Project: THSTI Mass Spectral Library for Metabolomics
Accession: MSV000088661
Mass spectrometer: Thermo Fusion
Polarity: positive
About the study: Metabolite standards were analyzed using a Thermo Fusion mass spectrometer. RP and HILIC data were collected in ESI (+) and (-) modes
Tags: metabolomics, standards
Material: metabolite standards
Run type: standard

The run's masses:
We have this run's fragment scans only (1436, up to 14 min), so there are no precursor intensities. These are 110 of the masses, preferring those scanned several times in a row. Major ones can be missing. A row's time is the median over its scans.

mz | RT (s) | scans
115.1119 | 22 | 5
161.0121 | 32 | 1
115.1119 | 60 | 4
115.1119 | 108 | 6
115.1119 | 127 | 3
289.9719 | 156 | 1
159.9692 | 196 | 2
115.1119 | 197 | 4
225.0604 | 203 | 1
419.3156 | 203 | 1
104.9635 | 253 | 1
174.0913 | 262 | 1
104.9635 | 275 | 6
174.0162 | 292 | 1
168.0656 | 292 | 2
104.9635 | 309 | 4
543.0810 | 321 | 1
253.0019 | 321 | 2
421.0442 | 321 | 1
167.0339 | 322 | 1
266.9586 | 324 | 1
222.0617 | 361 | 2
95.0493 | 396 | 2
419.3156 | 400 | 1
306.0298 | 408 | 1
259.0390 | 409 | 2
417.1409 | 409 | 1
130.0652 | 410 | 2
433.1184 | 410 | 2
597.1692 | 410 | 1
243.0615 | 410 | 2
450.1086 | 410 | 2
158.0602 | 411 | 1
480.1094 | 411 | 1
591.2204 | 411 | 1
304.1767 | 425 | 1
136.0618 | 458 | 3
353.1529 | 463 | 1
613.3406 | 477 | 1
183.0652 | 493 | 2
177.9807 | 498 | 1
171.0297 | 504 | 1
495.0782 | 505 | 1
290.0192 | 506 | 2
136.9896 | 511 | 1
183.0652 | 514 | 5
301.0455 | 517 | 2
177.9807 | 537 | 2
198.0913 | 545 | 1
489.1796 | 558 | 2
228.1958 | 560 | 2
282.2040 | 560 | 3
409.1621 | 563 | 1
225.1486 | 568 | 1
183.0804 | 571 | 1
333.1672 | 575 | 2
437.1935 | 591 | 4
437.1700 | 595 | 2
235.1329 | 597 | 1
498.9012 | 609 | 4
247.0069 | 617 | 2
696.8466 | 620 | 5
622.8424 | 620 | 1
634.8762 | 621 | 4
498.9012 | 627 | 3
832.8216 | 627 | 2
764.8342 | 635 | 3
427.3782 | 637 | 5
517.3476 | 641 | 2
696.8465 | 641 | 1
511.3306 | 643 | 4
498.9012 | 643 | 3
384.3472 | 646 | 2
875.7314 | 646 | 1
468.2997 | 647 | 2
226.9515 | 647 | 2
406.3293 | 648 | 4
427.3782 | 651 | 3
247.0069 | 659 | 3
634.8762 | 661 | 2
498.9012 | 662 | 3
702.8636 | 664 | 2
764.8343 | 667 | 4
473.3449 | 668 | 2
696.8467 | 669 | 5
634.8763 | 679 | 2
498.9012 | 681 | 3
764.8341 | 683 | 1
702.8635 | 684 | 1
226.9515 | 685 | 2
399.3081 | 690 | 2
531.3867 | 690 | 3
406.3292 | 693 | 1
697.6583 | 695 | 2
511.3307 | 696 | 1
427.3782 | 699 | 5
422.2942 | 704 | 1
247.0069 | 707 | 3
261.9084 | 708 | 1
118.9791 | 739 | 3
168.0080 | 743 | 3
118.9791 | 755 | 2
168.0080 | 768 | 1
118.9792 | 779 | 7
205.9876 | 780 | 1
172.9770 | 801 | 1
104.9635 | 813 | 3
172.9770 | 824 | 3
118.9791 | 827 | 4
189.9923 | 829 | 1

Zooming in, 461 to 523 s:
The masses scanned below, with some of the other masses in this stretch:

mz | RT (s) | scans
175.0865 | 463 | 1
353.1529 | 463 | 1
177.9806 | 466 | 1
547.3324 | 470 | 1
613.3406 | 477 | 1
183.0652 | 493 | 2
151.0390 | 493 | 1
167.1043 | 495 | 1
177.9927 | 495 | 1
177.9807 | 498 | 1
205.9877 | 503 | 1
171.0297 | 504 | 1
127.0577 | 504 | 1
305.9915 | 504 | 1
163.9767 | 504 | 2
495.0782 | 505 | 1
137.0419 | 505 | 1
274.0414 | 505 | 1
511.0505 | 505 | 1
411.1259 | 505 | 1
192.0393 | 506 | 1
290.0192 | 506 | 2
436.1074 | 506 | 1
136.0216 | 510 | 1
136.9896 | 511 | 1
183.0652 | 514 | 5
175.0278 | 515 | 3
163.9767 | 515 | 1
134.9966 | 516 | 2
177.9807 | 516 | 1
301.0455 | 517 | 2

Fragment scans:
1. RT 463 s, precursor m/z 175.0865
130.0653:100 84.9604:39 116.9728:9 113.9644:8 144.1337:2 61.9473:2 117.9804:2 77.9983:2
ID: Tentatively indole-3-acetamide, NC(=O)Cc1c[nH]c2ccccc12 (C10H10N2O, [M+H]+).
Peak formulas, by exact mass:
- 130.0653 C9H8N+ (CH3NO lost)
Ranked candidates for C10H10N2O [M+H]+:
- indole-3-acetamide, NC(=O)Cc1c[nH]c2ccccc12, p=0.52
- not listed, p=0.48

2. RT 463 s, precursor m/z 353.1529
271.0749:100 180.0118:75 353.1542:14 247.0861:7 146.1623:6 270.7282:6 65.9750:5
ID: Formula candidates: C17H25N2O4S+ 0.48.

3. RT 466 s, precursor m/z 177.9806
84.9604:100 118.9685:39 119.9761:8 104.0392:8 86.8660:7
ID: Likely inorganic or metal-containing ion.

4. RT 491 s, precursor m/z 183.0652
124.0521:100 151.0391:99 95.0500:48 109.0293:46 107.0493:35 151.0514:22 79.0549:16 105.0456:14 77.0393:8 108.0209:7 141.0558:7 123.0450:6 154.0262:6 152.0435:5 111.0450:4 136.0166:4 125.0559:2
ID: C9H11O4+; most likely C9H10O4 as [M+H]+. No structure assigned. Class: Benzene and substituted derivatives.
Peak formulas, by exact mass:
- 77.0393 C6H5+
- 79.0549 C6H7+
- 95.0500 C6H7O+ (C3H4O3 lost)
- 107.0493 C7H7O+ (C2H4O3 lost)
- 109.0293 C6H5O2+ (C3H6O2 lost)
- 111.0450 C6H7O2+ (C3H4O2 lost)
- 123.0450 C7H7O2+ (C2H4O2 lost)
- 124.0521 C7H8O2+•
- 141.0558 C7H9O3+ (C2H2O lost)
- 151.0391 C8H7O3+ (CH4O lost)
Ranked candidates for C9H10O4 [M+H]+:
- Methyl vanillate, COC(=O)c1ccc(O)c(OC)c1, p=0.36
- Methyl 3-hydroxy-4-methoxybenzoate, COC(=O)c1ccc(OC)c(O)c1, p=0.04
- not listed, p=0.60

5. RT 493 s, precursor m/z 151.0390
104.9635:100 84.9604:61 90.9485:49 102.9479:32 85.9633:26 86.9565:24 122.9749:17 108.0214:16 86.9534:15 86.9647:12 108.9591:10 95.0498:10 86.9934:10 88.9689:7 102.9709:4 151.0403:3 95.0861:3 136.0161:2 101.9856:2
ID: The ion is C8H7O3+. Possibly formed in the source. Some main peaks are unassigned, so the spectrum may be mixed.

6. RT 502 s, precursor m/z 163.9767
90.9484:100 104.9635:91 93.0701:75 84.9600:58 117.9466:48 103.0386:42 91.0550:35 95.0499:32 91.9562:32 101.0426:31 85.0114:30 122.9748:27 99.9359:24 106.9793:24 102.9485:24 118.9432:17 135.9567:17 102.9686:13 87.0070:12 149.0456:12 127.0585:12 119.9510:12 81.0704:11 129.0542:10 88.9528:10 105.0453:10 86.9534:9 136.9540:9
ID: Likely inorganic or metal-containing ion.

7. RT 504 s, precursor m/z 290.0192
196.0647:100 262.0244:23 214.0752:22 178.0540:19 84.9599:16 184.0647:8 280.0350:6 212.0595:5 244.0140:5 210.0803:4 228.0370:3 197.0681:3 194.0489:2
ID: Probably not a sample metabolite as such: calcium adduct ion, CaC8H12NO8+.

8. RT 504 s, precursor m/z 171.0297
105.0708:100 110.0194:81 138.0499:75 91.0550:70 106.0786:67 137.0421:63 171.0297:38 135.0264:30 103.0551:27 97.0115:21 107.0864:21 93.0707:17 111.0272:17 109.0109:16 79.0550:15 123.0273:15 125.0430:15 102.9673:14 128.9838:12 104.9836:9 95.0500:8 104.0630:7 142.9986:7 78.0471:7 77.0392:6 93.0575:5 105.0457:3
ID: Best ion formula, uncertain: C8H11S2+.
Peak formulas, by exact mass:
- 77.0392 C6H5+ (C2H6S2 lost)
- 79.0550 C6H7+ (C2H4S2 lost)
- 91.0550 C7H7+ (CH4S2 lost)
- 93.0707 C7H9+ (CH2S2 lost)
- 97.0115 C5H5S+ (C3H6S lost)
- 102.9673 C3H3S2+ (C5H8 lost)
- 103.0551 C8H7+
- 104.9836 C3H5S2+ (C5H6 lost)
- 105.0708 C8H9+ (H2S2 lost)
- 106.0786 C8H10+•
- 107.0864 C8H11+ (S2 lost)
- 109.0109 C6H5S+ (C2H6S lost)
- 110.0194 C6H6S+•
- 111.0272 C6H7S+ (C2H4S lost)
- 123.0273 C7H7S+ (CH4S lost)
- 125.0430 C7H9S+ (CH2S lost)
- 128.9838 C5H5S2+ (C3H6 lost)
- 135.0264 C8H7S+
- 137.0421 C8H9S+ (H2S lost)
- 138.0499 C8H10S+•
- 142.9986 C6H7S2+ (C2H4 lost)
- 171.0297 C8H11S2+ (precursor)

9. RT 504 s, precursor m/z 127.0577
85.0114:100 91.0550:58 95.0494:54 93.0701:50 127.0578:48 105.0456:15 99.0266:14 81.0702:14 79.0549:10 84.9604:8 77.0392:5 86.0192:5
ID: The ion is C7H11S+.
Peak formulas, by exact mass:
- 77.0392 C6H5+
- 79.0549 C6H7+ (CH4S lost)
- 81.0702 C6H9+ (CH2S lost)
- 85.0114 C4H5S+ (C3H6 lost)
- 91.0550 C7H7+
- 93.0701 C7H9+ (H2S lost)
- 99.0266 C5H7S+ (C2H4 lost)
- 127.0578 C7H11S+ (precursor)

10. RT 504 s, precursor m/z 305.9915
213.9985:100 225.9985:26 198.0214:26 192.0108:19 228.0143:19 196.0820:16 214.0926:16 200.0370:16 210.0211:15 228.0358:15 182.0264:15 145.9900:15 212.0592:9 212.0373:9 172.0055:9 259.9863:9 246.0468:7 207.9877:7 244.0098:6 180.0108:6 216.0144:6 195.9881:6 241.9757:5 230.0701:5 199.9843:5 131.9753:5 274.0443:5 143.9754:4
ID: Formula candidates: C9H8NO9S+ 0.17.

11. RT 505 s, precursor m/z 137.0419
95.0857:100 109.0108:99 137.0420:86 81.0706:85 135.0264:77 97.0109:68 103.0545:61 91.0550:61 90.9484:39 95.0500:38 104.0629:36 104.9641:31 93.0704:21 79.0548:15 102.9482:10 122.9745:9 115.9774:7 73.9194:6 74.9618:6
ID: Best ion formula, uncertain: C8H9S+.

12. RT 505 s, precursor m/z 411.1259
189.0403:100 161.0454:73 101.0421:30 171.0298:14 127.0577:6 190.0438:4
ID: Low-mass fragments fit 171.0298 C7H7O5+, 161.0454 C6H9O5+.

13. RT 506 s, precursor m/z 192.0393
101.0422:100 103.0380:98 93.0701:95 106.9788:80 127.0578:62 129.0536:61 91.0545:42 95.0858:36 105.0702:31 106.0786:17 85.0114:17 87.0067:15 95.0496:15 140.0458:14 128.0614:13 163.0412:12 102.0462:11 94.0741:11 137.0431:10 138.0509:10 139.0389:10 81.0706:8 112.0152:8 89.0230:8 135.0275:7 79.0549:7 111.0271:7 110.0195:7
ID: Low-mass fragments fit 140.0458 C5H6N3O2+.

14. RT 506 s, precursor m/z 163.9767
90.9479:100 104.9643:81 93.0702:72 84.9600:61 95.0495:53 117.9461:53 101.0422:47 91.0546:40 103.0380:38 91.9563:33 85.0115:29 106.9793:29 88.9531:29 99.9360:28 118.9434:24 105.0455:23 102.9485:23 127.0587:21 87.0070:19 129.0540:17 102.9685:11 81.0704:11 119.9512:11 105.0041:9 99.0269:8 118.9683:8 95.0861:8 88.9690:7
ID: Likely inorganic or metal-containing ion. This scan alone may not settle the call.

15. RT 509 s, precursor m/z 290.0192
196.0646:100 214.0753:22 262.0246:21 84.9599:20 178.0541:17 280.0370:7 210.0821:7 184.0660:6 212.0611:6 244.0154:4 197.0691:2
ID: Probably not a sample metabolite as such: calcium adduct ion, CaC8H12NO8+.

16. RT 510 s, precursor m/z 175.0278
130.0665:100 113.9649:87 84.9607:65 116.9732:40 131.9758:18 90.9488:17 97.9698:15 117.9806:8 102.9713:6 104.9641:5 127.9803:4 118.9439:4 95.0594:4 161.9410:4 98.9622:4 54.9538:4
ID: Likely inorganic or metal-containing ion.

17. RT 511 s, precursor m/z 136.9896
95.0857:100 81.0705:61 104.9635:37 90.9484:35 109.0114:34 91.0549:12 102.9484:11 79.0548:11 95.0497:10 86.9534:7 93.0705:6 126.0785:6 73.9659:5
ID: Losses from the precursor: CH4O to 104.9635, C2H6O to 90.9484.

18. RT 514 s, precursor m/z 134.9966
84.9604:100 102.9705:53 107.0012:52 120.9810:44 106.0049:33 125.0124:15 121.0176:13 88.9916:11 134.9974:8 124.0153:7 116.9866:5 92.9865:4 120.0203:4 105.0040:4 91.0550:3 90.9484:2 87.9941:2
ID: Probably not a sample metabolite as such: calcium adduct ion, CaC2H7O4+.

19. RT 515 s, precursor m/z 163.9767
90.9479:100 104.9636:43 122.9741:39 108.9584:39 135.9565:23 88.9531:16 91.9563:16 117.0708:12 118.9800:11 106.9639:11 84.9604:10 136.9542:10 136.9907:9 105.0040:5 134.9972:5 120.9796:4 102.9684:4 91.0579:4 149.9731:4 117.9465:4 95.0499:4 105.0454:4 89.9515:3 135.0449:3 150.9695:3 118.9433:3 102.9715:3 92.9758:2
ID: Likely inorganic or metal-containing ion.

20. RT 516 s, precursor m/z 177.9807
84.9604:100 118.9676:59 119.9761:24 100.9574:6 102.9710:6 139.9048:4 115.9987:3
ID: Likely inorganic or metal-containing ion.

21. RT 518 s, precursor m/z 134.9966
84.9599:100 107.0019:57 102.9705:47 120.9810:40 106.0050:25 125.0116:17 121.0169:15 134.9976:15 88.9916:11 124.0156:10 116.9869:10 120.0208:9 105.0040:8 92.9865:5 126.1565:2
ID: Probably not a sample metabolite as such: calcium adduct ion, CaC2H7O4+.

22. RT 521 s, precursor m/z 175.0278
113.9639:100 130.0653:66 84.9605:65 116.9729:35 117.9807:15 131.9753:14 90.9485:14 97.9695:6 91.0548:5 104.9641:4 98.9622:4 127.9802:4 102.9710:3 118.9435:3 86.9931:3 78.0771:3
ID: Likely inorganic or metal-containing ion.

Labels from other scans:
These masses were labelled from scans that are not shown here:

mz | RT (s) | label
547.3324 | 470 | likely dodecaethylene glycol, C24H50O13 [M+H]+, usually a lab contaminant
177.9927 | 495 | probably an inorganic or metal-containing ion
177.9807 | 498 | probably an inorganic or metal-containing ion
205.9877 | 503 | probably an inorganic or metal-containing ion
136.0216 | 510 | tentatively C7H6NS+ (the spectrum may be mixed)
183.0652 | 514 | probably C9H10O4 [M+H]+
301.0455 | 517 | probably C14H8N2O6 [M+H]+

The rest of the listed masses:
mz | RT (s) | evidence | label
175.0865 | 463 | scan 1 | tentatively indole-3-acetamide, C10H10N2O [M+H]+
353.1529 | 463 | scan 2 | unlabelled
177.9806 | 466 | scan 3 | probably an inorganic or metal-containing ion
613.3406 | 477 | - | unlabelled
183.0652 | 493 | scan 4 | probably C9H10O4 [M+H]+
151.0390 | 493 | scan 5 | probably C8H7O3+ (the spectrum may be mixed)
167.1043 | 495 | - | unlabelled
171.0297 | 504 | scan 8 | tentatively C8H11S2+
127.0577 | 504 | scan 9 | C7H11S+
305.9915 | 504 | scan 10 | unlabelled
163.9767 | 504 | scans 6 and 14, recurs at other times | probably an inorganic or metal-containing ion (perhaps background, or a peak's tail)
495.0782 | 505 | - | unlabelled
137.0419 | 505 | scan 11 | tentatively C8H9S+
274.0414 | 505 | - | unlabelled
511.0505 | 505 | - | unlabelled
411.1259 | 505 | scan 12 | unlabelled
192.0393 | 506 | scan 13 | unlabelled
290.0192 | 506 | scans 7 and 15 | probably a calcium adduct ion
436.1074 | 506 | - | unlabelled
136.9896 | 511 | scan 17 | unlabelled
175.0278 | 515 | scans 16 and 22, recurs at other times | probably an inorganic or metal-containing ion (perhaps background, or a peak's tail)
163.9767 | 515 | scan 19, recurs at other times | probably an inorganic or metal-containing ion (perhaps background, or a peak's tail)
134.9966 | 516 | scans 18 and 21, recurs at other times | probably a calcium adduct ion (perhaps background, or a peak's tail)
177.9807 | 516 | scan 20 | probably an inorganic or metal-containing ion